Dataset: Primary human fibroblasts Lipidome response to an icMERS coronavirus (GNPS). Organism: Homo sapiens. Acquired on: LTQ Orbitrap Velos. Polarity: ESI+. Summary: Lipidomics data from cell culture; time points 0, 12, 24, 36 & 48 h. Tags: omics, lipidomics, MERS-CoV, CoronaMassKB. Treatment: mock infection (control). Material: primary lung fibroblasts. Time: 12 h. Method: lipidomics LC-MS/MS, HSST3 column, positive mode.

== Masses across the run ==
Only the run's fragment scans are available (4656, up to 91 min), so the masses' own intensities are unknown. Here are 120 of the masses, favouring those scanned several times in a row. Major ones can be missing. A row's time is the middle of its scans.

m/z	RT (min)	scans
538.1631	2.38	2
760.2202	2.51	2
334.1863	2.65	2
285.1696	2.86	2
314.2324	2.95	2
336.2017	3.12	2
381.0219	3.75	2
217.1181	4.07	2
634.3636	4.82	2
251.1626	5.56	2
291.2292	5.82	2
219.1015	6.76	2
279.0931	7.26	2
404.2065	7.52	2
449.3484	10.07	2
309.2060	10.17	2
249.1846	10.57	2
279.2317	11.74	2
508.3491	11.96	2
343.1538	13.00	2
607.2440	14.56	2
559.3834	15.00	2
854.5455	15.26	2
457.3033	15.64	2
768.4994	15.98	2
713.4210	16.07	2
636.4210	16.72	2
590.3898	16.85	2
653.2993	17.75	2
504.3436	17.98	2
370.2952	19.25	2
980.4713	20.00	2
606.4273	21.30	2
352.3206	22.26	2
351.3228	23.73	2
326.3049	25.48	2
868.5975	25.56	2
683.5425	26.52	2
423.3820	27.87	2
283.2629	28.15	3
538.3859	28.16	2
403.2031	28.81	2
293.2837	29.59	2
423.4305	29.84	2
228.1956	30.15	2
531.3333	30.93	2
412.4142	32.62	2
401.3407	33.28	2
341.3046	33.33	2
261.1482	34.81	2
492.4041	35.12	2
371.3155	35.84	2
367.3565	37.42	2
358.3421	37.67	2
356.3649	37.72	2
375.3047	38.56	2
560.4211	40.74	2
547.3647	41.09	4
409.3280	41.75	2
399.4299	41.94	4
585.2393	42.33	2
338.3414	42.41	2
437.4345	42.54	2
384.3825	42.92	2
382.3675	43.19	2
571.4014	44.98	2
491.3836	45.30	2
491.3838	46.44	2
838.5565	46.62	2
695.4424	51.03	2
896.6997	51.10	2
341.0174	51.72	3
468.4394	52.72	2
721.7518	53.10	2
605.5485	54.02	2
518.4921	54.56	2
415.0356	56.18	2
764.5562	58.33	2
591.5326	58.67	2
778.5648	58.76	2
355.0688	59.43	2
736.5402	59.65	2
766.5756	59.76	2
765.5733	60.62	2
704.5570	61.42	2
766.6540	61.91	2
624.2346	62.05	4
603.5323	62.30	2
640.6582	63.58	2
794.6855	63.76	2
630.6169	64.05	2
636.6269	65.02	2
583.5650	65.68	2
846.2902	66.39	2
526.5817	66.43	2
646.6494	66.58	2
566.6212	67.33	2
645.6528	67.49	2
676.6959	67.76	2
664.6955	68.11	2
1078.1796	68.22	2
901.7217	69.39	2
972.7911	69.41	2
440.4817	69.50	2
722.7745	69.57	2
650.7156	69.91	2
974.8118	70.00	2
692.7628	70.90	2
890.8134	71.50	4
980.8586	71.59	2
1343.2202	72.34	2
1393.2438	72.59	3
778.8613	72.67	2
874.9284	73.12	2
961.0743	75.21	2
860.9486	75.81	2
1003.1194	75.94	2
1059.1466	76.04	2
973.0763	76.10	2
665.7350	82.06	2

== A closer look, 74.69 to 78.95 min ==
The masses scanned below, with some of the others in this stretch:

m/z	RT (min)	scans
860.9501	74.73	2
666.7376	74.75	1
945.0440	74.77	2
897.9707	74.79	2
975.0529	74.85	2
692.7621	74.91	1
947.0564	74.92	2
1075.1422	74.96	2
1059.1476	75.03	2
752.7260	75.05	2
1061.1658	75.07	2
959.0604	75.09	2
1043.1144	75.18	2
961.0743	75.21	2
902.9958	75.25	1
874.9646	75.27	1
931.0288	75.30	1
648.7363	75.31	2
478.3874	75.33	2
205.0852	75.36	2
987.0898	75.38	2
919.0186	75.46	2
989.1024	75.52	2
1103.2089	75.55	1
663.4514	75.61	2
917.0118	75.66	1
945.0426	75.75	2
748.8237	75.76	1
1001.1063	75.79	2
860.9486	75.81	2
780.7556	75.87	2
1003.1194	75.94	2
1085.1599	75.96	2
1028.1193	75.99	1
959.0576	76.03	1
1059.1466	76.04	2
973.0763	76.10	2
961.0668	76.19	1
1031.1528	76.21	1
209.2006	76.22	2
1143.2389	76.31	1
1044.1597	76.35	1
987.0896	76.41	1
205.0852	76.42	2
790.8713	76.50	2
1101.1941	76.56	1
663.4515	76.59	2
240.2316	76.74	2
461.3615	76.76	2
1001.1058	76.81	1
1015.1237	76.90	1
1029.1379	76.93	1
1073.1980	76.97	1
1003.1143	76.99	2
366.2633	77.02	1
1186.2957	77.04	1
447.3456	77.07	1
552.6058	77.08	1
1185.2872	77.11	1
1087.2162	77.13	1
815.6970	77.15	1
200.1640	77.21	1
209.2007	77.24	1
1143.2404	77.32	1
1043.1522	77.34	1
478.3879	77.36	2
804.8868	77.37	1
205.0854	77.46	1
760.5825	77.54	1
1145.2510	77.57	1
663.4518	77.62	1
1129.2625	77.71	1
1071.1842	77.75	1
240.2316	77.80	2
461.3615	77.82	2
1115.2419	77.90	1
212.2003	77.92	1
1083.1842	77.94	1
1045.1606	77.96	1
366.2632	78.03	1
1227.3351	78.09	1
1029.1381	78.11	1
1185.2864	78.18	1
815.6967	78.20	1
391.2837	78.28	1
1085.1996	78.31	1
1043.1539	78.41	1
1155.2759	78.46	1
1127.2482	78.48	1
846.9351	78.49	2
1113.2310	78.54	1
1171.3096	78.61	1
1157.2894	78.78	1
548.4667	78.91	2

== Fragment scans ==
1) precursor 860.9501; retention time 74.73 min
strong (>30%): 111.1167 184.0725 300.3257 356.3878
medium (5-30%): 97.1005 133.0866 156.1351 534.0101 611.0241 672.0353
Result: Small ions: 111.1167 C8H15+, 97.1005 C7H13+. No confident formula. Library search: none.

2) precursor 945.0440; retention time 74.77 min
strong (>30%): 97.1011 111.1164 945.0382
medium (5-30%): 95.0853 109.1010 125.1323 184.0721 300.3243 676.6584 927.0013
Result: Small ions: 125.1323 C9H17+, 111.1164 C8H15+, 109.1010 C8H13+, 97.1011 C7H13+, 95.0853 C7H11+. No confident formula. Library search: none.

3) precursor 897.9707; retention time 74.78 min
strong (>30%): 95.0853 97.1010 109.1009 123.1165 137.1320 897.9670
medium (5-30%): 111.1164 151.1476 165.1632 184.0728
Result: Small ions: 165.1632 C12H21+, 151.1476 C11H19+, 137.1320 C10H17+, 123.1165 C9H15+, 111.1164 C8H15+, 109.1009 C8H13+, 97.1010 C7H13+, 95.0853 C7H11+. No confident formula. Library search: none.

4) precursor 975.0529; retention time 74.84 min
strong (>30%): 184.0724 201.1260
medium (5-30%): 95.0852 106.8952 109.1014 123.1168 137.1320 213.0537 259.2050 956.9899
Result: Small ions: 137.1320 C10H17+, 123.1168 C9H15+, 109.1014 C8H13+, 95.0852 C7H11+. No confident formula. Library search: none.

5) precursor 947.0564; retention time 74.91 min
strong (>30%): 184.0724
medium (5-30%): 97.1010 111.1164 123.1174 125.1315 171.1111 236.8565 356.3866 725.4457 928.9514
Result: Small ions: 125.1315 C9H17+, 123.1174 C9H15+, 111.1164 C8H15+, 97.1010 C7H13+. No confident formula. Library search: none.

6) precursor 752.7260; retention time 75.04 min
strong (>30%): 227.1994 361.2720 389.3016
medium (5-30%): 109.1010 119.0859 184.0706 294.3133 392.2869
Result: Ion formula probably C51H94NO2+. A better scan would help confirm this.

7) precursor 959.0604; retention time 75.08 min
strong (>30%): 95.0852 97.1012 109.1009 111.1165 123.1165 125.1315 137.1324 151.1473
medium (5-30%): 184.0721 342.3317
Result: Small ions: 151.1473 C11H19+, 137.1324 C10H17+, 125.1315 C9H17+, 123.1165 C9H15+, 111.1165 C8H15+, 109.1009 C8H13+, 97.1012 C7H13+, 95.0852 C7H11+. No confident formula. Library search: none.

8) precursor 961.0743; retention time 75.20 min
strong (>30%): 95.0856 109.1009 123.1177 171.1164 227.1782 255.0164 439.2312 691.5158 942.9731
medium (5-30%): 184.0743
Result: Small ions: 171.1164 C13H15+, 123.1177 C9H15+, 109.1009 C8H13+, 95.0856 C7H11+. No confident formula. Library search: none.

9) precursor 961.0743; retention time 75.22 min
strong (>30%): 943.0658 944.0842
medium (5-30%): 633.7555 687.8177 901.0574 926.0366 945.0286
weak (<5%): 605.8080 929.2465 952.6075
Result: Precursor loses H2O to 943.0658, H2O + NH3 to 926.0366. No confident formula. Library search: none.

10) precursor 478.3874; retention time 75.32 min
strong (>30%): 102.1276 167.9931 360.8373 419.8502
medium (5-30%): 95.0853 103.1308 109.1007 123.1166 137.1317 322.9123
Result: Ion formula probably C29H52NO4+. A better scan would help confirm this.

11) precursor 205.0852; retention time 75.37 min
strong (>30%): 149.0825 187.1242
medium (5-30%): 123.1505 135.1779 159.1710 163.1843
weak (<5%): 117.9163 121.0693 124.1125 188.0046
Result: The ion is C12H13O3+. A better scan would help confirm this. Some main peaks are unassigned, so the spectrum may be mixed.

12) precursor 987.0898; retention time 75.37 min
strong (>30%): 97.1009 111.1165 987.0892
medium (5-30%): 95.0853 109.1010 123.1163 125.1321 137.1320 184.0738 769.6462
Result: Small ions: 137.1320 C10H17+, 125.1321 C9H17+, 123.1163 C9H15+, 111.1165 C8H15+, 109.1010 C8H13+, 97.1009 C7H13+, 95.0853 C7H11+. No confident formula. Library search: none.

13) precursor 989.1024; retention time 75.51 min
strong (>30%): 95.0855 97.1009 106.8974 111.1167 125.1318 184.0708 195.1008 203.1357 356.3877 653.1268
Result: Small ions: 125.1318 C9H17+, 111.1167 C8H15+, 97.1009 C7H13+, 95.0855 C7H11+. No confident formula. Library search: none.

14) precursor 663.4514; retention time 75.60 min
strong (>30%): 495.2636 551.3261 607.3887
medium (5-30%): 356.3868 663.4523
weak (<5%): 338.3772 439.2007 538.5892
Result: Likely Tris(2,4-di-tert-butylphenyl)phosphate, CC(C)(C)c1ccc(OP(=O)(Oc2ccc(C(C)(C)C)cc2C(C)(C)C)Oc2ccc(C(C)(C)C)cc2C(C)(C)C)c(C(C)(C)C)c1 or a close isomer (C42H63O4P, [M+H]+). Estimated probability 0.74.
Assigned peaks:
- 663.4523 C42H64O4P+ (precursor)
- 607.3887 C38H56O4P+ (C4H8 lost)
- 551.3261 C34H48O4P+
- 495.2636 C30H40O4P+
Ranked candidates for C42H63O4P [M+H]+:
- 48% Tris(2,4-di-tert-butylphenyl)phosphate, CC(C)(C)c1ccc(OP(=O)(Oc2ccc(C(C)(C)C)cc2C(C)(C)C)Oc2ccc(C(C)(C)C)cc2C(C)(C)C)c(C(C)(C)C)c1
- 4% tris(3,5-ditert-butylphenyl) phosphate, CC(C)(C)c1cc(OP(=O)(Oc2cc(C(C)(C)C)cc(C(C)(C)C)c2)Oc2cc(C(C)(C)C)cc(C(C)(C)C)c2)cc(C(C)(C)C)c1
- 48% not listed

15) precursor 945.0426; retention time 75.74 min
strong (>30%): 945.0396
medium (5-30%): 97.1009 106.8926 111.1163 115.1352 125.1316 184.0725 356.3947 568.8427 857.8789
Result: Small ions: 125.1316 C9H17+, 111.1163 C8H15+, 97.1009 C7H13+. No confident formula. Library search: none.

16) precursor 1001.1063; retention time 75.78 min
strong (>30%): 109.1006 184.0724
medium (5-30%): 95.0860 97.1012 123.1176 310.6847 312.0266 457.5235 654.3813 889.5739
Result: Small ions: 123.1176 C9H15+, 109.1006 C8H13+, 97.1012 C7H13+, 95.0860 C7H11+. No confident formula. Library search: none.

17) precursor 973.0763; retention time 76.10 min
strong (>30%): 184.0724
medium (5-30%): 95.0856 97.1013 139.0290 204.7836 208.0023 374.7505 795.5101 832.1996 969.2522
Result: Small ions: 97.1013 C7H13+, 95.0856 C7H11+. No confident formula. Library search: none.

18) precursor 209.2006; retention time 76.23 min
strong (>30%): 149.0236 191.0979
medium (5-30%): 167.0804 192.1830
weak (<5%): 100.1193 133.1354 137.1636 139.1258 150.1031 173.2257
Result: The ion is C13H25N2+. A better scan would help confirm this. Some main peaks are unassigned, so the spectrum may be mixed.

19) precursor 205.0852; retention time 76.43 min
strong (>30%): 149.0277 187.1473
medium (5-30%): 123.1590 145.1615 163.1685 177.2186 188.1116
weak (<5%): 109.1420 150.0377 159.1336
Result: Ion formula probably C12H13O3+. A better scan would help confirm this. Some main peaks are unassigned, so the spectrum may be mixed.

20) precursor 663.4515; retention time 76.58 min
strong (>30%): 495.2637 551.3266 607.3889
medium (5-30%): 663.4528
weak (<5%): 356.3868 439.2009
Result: Likely Tris(2,4-di-tert-butylphenyl)phosphate, CC(C)(C)c1ccc(OP(=O)(Oc2ccc(C(C)(C)C)cc2C(C)(C)C)Oc2ccc(C(C)(C)C)cc2C(C)(C)C)c(C(C)(C)C)c1 or a close isomer (C42H63O4P, [M+H]+). Estimated probability 0.75.
Assigned peaks:
- 663.4528 C42H64O4P+ (precursor)
- 607.3889 C38H56O4P+ (C4H8 lost)
- 551.3266 C34H48O4P+
- 495.2637 C30H40O4P+
- 439.2009 C26H32O4P+
Ranked candidates for C42H63O4P [M+H]+:
- 49% Tris(2,4-di-tert-butylphenyl)phosphate, CC(C)(C)c1ccc(OP(=O)(Oc2ccc(C(C)(C)C)cc2C(C)(C)C)Oc2ccc(C(C)(C)C)cc2C(C)(C)C)c(C(C)(C)C)c1
- 4% tris(3,5-ditert-butylphenyl) phosphate, CC(C)(C)c1cc(OP(=O)(Oc2cc(C(C)(C)C)cc(C(C)(C)C)c2)Oc2cc(C(C)(C)C)cc(C(C)(C)C)c2)cc(C(C)(C)C)c1
- 47% not listed

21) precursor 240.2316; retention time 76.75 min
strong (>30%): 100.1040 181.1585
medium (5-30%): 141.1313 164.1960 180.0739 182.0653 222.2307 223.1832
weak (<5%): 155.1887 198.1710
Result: Ion formula probably C15H30NO+. Estimated probability 0.70.
Assigned peaks:
- 181.1585 C12H21O+ (C3H9N lost)

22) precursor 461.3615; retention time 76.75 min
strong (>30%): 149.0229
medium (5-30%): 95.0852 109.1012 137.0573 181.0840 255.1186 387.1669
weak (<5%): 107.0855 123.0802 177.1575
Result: C29H49O4+; most likely C29H48O4 as [M+H]+. No structure assigned. A better scan would help confirm this. Estimated probability 0.72.
Assigned peaks:
- 181.0840 C10H13O3+
- 149.0229 C8H5O3+
- 123.0802 C8H11O+
- 109.1012 C8H13+
- 107.0855 C8H11+
- 95.0852 C7H11+

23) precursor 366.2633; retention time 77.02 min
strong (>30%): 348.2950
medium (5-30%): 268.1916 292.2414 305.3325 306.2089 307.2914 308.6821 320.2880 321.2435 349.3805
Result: Ion formula probably C21H36NO4+. A better scan would help confirm this. Some main peaks are unassigned, so the spectrum may be mixed.

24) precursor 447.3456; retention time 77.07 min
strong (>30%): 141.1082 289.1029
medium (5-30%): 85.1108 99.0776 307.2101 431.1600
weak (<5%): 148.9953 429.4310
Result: Ion formula probably C28H47O4+. Some main peaks are unassigned, so the spectrum may be mixed.

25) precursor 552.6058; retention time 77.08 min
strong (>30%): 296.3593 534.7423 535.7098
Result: Ion formula probably C37H78NO+. A better scan would help confirm this.

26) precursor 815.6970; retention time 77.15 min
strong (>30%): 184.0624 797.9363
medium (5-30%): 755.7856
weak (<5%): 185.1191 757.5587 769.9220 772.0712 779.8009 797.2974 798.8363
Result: Ion formula probably C47H96N2O6P+.

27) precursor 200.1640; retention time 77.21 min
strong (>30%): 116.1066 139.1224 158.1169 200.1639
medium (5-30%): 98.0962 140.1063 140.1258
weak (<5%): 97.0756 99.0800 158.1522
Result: C11H22NO2+; most likely C11H21NO2 as [M+H]+. No structure assigned. Estimated probability 0.74.
Assigned peaks:
- 200.1639 C11H22NO2+ (precursor)
- 158.1169 C8H16NO2+ (C3H6 lost)
- 140.1063 C8H14NO+ (C3H8O lost)
- 116.1066 C6H14NO+ (C5H8O lost)
- 98.0962 C6H12N+

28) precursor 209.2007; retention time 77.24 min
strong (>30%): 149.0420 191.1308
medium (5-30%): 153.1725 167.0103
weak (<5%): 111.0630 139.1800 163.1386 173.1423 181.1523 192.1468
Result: The ion is C13H25N2+. A better scan would help confirm this. Some main peaks are unassigned, so the spectrum may be mixed.

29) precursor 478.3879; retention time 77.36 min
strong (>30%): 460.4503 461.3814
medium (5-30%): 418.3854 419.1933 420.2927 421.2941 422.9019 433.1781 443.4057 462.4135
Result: Ion formula probably C29H52NO4+.

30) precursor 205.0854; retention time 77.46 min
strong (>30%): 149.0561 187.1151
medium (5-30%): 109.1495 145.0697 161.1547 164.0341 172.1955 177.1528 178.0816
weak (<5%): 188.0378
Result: Ion formula probably C12H13O3+. A better scan would help confirm this. Some main peaks are unassigned, so the spectrum may be mixed.

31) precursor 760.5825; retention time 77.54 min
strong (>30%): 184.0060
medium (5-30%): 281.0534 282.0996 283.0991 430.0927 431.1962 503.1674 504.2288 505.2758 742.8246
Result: Ion formula probably C42H83NO8P+. Estimated probability 0.84. Class: Glycerophospholipids.

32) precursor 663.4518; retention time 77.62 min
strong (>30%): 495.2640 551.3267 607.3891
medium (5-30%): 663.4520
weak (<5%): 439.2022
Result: Likely Tris(2,4-di-tert-butylphenyl)phosphate, CC(C)(C)c1ccc(OP(=O)(Oc2ccc(C(C)(C)C)cc2C(C)(C)C)Oc2ccc(C(C)(C)C)cc2C(C)(C)C)c(C(C)(C)C)c1 or a close isomer (C42H63O4P, [M+H]+). Estimated probability 0.75.
Assigned peaks:
- 663.4520 C42H64O4P+ (precursor)
- 607.3891 C38H56O4P+ (C4H8 lost)
- 551.3267 C34H48O4P+
- 495.2640 C30H40O4P+
- 439.2022 C26H32O4P+
Ranked candidates for C42H63O4P [M+H]+:
- 49% Tris(2,4-di-tert-butylphenyl)phosphate, CC(C)(C)c1ccc(OP(=O)(Oc2ccc(C(C)(C)C)cc2C(C)(C)C)Oc2ccc(C(C)(C)C)cc2C(C)(C)C)c(C(C)(C)C)c1
- 4% tris(3,5-ditert-butylphenyl) phosphate, CC(C)(C)c1cc(OP(=O)(Oc2cc(C(C)(C)C)cc(C(C)(C)C)c2)Oc2cc(C(C)(C)C)cc(C(C)(C)C)c2)cc(C(C)(C)C)c1
- 47% not listed

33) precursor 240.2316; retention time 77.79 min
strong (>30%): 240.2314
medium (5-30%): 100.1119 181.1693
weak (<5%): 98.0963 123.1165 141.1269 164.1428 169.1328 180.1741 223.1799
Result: Ion formula probably C15H30NO+. Estimated probability 0.64.
Assigned peaks:
- 240.2314 C15H30NO+ (precursor)
- 141.1269 C9H17O+ (C6H13N lost)
- 123.1165 C9H15+
- 100.1119 C6H14N+

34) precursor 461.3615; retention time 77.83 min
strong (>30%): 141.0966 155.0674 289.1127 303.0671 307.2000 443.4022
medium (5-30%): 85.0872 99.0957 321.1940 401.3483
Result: Ion formula probably C29H49O4+. A better scan would help confirm this. Some main peaks are unassigned, so the spectrum may be mixed.

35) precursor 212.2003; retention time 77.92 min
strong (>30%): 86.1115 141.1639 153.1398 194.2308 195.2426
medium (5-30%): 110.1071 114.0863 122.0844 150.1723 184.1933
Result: Ion formula probably C13H26NO+. Some main peaks are unassigned, so the spectrum may be mixed.

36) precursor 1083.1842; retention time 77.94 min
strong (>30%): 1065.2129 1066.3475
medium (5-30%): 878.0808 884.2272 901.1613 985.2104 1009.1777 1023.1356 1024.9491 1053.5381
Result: Precursor loses C2H2O3 to 1009.1777, H3PO4 to 985.2104. No confident formula. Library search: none.

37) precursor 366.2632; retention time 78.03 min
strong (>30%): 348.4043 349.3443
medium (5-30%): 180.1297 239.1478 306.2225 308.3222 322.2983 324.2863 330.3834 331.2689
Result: Ion formula probably C21H36NO4+. A better scan would help confirm this. Some main peaks are unassigned, so the spectrum may be mixed.

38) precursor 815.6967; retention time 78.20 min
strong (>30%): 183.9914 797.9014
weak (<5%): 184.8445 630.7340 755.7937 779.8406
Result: Ion formula probably C47H96N2O6P+. Estimated probability 0.57.

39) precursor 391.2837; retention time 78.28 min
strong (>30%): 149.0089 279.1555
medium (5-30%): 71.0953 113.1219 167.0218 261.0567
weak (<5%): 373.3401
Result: Ion formula probably C24H39O4+. Some main peaks are unassigned, so the spectrum may be mixed.

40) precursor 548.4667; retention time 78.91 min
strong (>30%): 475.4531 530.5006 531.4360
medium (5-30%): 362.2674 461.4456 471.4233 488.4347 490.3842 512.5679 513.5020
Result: Ion formula probably C34H62NO4+. Estimated probability 0.57.
Assigned peaks:
- 531.4360 C34H59O4+ (NH3 lost)
- 490.3842 C30H52NO4+ (C4H10 lost)
- 475.4531 C32H59O2+ (C2H3NO2 lost)
- 362.2674 C22H36NO3+

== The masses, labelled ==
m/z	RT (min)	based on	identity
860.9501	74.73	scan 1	unassigned
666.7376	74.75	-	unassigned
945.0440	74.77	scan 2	unassigned
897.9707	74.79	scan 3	unassigned
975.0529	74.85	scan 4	unassigned
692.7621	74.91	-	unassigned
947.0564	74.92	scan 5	unassigned
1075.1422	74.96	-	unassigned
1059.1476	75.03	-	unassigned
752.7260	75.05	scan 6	tentatively C51H94NO2+
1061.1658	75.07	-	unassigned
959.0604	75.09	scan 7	unassigned
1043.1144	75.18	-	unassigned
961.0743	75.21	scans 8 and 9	unassigned
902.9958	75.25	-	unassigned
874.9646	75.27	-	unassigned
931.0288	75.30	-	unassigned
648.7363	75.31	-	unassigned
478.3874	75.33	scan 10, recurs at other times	tentatively C29H52NO4+ (perhaps background, or a peak's tail)
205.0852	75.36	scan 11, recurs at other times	probably C12H13O3+ (the spectrum may be mixed) (perhaps background, or a peak's tail)
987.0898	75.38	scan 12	unassigned
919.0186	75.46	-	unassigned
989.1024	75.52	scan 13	unassigned
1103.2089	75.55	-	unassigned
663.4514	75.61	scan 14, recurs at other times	likely Tris(2,4-di-tert-butylphenyl)phosphate or an isomer, C42H63O4P [M+H]+, usually a lab contaminant (perhaps background, or a peak's tail)
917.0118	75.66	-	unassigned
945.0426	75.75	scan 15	unassigned
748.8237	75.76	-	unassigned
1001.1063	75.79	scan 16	unassigned
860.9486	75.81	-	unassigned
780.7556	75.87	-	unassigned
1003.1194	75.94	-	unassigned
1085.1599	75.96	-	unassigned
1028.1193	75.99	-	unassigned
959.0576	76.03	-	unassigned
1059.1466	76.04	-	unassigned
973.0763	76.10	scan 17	unassigned
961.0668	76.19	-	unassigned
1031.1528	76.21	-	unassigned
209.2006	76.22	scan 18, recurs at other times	probably C13H25N2+ (the spectrum may be mixed) (perhaps background, or a peak's tail)
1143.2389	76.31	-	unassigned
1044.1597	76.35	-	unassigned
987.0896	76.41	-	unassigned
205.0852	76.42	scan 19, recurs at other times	tentatively C12H13O3+ (the spectrum may be mixed) (perhaps background, or a peak's tail)
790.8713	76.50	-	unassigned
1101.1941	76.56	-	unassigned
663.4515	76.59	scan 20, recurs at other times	likely Tris(2,4-di-tert-butylphenyl)phosphate or an isomer, C42H63O4P [M+H]+, usually a lab contaminant (perhaps background, or a peak's tail)
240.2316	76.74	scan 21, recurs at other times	tentatively C15H30NO+ (perhaps background, or a peak's tail)
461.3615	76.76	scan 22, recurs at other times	probably C29H48O4 [M+H]+ (perhaps background, or a peak's tail)
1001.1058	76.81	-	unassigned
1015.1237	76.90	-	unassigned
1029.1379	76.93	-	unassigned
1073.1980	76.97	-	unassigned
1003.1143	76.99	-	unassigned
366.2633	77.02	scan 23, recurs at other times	tentatively C21H36NO4+ (the spectrum may be mixed) (perhaps background, or a peak's tail)
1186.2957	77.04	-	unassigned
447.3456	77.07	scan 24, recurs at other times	tentatively C28H47O4+ (the spectrum may be mixed) (perhaps background, or a peak's tail)
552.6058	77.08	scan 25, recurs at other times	tentatively C37H78NO+ (perhaps background, or a peak's tail)
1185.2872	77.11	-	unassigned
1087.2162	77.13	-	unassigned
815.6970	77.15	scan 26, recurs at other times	tentatively C47H96N2O6P+ (perhaps background, or a peak's tail)
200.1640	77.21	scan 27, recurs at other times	probably C11H21NO2 [M+H]+ (perhaps background, or a peak's tail)
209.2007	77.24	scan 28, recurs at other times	probably C13H25N2+ (the spectrum may be mixed) (perhaps background, or a peak's tail)
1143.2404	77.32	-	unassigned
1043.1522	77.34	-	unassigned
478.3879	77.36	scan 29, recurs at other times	tentatively C29H52NO4+ (perhaps background, or a peak's tail)
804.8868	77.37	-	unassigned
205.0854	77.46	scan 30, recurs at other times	tentatively C12H13O3+ (the spectrum may be mixed) (perhaps background, or a peak's tail)
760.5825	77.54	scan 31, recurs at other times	tentatively C42H83NO8P+ (perhaps background, or a peak's tail)
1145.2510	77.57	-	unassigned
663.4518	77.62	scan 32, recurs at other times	likely Tris(2,4-di-tert-butylphenyl)phosphate or an isomer, C42H63O4P [M+H]+, usually a lab contaminant (perhaps background, or a peak's tail)
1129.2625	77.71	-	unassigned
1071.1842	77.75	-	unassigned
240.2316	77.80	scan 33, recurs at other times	tentatively C15H30NO+ (perhaps background, or a peak's tail)
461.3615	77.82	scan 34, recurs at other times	tentatively C29H49O4+ (the spectrum may be mixed) (perhaps background, or a peak's tail)
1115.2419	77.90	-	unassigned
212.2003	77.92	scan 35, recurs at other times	tentatively C13H26NO+ (the spectrum may be mixed) (perhaps background, or a peak's tail)
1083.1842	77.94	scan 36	unassigned
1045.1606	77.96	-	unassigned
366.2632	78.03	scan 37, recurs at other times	tentatively C21H36NO4+ (the spectrum may be mixed) (perhaps background, or a peak's tail)
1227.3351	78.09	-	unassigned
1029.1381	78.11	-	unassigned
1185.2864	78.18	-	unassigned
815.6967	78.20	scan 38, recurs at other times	tentatively C47H96N2O6P+ (perhaps background, or a peak's tail)
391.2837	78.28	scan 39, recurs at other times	tentatively C24H39O4+ (the spectrum may be mixed) (perhaps background, or a peak's tail)
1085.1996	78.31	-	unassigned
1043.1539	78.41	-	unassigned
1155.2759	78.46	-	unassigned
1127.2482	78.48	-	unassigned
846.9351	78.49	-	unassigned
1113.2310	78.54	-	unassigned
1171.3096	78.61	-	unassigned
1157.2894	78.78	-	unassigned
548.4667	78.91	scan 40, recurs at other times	tentatively C34H62NO4+ (perhaps background, or a peak's tail)